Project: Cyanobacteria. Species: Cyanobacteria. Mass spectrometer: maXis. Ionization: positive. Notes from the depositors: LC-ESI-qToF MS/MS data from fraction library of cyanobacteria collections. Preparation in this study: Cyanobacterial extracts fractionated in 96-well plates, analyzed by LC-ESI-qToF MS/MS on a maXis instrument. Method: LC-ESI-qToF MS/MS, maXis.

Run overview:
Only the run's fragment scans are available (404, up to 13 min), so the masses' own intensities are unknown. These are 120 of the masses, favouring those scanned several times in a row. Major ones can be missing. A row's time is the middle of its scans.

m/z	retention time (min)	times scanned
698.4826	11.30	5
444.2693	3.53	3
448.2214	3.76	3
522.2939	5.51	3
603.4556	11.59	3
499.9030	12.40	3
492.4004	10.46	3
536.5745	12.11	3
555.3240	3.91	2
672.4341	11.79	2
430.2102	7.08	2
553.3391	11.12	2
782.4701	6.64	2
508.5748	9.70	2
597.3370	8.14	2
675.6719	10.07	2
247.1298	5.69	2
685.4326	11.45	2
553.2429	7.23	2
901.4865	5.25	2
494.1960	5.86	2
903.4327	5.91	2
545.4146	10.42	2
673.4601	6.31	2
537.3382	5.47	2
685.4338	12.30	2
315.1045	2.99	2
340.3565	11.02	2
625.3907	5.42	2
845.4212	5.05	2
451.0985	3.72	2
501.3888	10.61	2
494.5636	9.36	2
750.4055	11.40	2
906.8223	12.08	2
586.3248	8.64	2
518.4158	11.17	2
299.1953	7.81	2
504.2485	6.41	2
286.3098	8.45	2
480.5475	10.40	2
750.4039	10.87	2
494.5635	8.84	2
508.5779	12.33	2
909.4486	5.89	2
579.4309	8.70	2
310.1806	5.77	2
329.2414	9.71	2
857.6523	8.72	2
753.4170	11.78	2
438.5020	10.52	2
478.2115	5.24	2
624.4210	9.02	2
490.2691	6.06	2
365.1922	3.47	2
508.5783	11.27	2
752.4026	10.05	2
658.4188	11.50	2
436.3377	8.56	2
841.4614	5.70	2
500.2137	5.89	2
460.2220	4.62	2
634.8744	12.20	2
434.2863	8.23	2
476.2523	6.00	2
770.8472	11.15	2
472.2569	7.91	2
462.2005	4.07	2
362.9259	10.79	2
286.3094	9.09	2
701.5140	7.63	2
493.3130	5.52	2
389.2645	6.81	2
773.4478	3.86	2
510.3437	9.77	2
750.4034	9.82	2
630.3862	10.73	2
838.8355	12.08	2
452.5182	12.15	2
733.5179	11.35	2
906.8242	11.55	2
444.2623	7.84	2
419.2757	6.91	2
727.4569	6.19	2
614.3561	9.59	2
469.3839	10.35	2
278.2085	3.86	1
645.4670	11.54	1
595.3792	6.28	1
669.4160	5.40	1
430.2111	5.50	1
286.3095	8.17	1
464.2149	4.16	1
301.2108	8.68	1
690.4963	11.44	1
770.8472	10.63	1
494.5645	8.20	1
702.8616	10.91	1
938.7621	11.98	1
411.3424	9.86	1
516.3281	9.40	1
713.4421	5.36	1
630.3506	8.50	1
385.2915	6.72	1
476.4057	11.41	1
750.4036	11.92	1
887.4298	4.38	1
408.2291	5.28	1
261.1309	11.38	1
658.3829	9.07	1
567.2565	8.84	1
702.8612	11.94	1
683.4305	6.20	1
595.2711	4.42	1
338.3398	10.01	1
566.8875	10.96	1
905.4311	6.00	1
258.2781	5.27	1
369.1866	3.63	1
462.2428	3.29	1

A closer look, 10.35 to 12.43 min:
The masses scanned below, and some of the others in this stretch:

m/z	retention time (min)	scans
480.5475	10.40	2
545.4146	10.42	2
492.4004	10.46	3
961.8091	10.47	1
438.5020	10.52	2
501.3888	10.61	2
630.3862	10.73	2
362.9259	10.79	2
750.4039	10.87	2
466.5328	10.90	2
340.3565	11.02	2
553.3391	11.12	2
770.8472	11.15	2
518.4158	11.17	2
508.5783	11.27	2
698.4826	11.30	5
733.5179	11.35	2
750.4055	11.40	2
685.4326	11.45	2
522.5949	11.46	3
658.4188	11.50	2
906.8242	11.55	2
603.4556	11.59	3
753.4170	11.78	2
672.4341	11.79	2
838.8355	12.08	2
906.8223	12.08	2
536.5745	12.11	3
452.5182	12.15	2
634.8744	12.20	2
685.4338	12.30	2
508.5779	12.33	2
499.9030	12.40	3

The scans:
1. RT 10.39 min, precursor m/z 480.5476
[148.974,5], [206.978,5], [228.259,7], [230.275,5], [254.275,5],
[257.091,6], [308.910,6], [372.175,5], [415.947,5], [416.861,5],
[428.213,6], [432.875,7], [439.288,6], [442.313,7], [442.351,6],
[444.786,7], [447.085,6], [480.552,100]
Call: Ion formula probably C33H70N+. A better scan would help confirm this.

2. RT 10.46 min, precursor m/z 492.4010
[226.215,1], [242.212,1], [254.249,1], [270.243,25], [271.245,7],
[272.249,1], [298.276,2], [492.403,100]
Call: Tentatively 2-[dodecanoyl(2-hydroxyethyl)amino]ethyl dodecanoate, CCCCCCCCCCCC(=O)OCCN(CCO)C(=O)CCCCCCCCCCC or a related isomer (C28H55NO4, [M+Na]+). Confidence 0.54.
Peak assignments:
  242.212 = C14H28NO2+
  270.243 = C16H32NO2+
  298.276 = C18H36NO2+
  492.403 = precursor

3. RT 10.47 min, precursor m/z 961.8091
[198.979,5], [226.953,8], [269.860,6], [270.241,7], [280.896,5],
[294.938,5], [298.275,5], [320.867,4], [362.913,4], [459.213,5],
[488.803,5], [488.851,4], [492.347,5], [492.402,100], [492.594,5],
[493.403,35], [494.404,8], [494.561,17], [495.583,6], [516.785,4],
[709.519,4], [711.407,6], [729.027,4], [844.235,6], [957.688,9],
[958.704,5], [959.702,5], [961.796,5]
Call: Comes out with scan 2, and the two masses fit one molecule, C28H55NO4, as [M+Na]+ there and [2M+Na]+ here. The ion is then C56H110N2NaO8+.
Peak assignments:
  270.241 = C16H32NO2+
  298.275 = C18H36NO2+
  494.561 = C34H72N+

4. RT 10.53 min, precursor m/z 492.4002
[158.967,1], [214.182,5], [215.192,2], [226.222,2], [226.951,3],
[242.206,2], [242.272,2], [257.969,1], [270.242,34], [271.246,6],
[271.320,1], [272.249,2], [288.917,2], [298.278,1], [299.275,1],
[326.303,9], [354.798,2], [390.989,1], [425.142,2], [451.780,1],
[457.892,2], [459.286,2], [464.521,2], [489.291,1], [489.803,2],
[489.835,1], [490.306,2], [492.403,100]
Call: Likely formula C28H55NO4 ([M+Na]+, ion C28H55NNaO4+). Confidence 0.89. Likely class: Fatty Acyls. This ion alone may not settle the call.
Peak assignments:
  214.182 = C12H24NO2+
  270.242 = C16H32NO2+
  326.303 = C20H40NO2+
  492.403 = precursor

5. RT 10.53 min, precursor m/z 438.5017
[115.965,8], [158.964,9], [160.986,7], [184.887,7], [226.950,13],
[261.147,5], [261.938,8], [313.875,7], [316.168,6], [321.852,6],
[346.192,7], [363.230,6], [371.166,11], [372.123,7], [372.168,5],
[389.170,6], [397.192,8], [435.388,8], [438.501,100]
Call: Ion formula probably C30H64N+. A better scan would help confirm this.

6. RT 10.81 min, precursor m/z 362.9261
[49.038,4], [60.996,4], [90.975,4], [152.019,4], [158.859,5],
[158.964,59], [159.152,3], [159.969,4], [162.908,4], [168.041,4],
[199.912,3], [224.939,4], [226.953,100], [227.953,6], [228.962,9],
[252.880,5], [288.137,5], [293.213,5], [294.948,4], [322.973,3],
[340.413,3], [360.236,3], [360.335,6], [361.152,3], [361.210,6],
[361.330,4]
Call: Reads as salt cluster ion. Confidence 0.80.

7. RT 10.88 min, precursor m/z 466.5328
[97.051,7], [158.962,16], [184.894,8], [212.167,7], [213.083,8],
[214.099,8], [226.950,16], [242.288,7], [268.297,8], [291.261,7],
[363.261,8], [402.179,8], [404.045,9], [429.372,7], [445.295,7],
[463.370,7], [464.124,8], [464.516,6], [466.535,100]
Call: Ion formula probably C32H68N+. May be an in-source fragment.

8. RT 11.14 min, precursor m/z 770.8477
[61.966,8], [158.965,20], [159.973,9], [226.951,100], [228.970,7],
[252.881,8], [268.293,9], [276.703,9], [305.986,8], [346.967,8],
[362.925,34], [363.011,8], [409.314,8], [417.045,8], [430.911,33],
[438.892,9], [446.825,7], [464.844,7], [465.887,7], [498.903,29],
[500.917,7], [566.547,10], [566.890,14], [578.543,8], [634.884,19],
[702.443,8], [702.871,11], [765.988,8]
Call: Reads as salt cluster ion. A better scan would help confirm this. Confidence 0.88.

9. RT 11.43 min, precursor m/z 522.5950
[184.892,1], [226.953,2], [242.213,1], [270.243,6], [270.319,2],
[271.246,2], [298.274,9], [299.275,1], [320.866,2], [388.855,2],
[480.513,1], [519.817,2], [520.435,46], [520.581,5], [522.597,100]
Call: Ion formula probably C36H76N+. A better scan would help confirm this.

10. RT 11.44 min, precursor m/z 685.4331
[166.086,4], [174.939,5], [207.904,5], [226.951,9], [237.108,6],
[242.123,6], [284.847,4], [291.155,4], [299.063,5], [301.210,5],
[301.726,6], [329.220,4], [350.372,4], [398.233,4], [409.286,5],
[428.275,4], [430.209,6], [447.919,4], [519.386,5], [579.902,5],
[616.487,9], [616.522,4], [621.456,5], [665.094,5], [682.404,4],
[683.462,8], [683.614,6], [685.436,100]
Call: Ion formula probably C42H63NaO4P+. This ion alone may not settle the call.

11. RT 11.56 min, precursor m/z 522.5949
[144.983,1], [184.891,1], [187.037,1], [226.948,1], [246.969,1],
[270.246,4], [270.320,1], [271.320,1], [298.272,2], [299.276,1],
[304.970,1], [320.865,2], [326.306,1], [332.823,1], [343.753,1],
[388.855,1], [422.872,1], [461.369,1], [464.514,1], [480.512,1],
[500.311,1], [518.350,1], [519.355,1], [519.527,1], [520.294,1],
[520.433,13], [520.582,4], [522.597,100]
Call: Ion formula probably C36H76N+. A better scan would help confirm this.

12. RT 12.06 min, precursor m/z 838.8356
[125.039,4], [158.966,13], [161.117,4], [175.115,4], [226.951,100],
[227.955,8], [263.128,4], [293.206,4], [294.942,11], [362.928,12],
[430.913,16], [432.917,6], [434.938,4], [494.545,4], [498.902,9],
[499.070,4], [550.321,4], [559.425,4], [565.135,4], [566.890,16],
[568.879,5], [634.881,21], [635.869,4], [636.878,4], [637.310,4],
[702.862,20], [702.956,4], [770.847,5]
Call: Reads as salt cluster ion. Confidence 0.77.

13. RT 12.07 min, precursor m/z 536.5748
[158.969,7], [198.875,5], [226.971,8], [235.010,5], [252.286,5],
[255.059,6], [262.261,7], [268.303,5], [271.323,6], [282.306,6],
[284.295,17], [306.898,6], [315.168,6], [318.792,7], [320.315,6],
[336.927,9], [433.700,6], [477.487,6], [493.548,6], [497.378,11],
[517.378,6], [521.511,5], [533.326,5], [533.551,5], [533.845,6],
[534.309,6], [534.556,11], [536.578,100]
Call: Ion formula probably C36H74NO+. A better scan would help confirm this.

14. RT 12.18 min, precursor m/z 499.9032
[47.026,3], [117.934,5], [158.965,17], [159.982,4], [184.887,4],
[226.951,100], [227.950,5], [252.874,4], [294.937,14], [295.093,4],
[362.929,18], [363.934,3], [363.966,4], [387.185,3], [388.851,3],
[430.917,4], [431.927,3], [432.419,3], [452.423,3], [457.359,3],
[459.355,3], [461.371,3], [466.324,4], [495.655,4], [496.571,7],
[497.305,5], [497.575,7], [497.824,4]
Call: Reads as inorganic or metal-containing ion. Confidence 0.80.

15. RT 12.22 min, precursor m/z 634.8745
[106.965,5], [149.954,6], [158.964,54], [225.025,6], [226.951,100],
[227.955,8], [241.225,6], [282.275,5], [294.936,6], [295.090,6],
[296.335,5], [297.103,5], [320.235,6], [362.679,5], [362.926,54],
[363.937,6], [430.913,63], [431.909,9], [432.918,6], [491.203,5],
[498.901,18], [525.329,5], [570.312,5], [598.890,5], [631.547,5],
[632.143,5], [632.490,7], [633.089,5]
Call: Reads as salt cluster ion. Confidence 0.80.

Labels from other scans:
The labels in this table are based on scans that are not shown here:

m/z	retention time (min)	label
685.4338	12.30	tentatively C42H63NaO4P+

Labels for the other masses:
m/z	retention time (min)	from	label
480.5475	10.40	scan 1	tentatively C33H70N+
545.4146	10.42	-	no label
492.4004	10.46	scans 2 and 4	tentatively 2-[dodecanoyl(2-hydroxyethyl)amino]ethyl dodecanoate or an isomer, C28H55NO4 [M+Na]+, usually a lab contaminant
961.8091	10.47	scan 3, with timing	probably [2M+Na]+ of the molecule that gives 492.4004 (C28H55NO4), usually a lab contaminant
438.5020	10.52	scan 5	tentatively C30H64N+
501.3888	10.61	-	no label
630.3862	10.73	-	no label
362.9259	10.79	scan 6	probably a salt cluster ion
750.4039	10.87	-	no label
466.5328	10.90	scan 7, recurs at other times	tentatively C32H68N+ (perhaps background, or a peak's tail)
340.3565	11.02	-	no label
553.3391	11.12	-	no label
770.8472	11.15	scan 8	probably a salt cluster ion
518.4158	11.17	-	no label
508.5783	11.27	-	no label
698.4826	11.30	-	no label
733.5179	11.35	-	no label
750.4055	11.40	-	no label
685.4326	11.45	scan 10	tentatively C42H63NaO4P+
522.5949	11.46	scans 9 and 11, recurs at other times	tentatively C36H76N+ (perhaps background, or a peak's tail)
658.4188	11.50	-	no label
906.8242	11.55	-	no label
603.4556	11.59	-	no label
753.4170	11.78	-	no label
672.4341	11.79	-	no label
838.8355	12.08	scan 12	probably a salt cluster ion
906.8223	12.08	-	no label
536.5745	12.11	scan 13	tentatively C36H74NO+
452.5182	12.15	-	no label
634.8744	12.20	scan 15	probably a salt cluster ion
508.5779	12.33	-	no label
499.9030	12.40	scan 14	probably an inorganic or metal-containing ion

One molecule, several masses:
- At 10.46 min, 2 masses probably come from one molecule, tentatively 2-[dodecanoyl(2-hydroxyethyl)amino]ethyl dodecanoate or an isomer (C28H55NO4), usually a lab contaminant: 492.4004 [M+Na]+ and 961.8091 [2M+Na]+.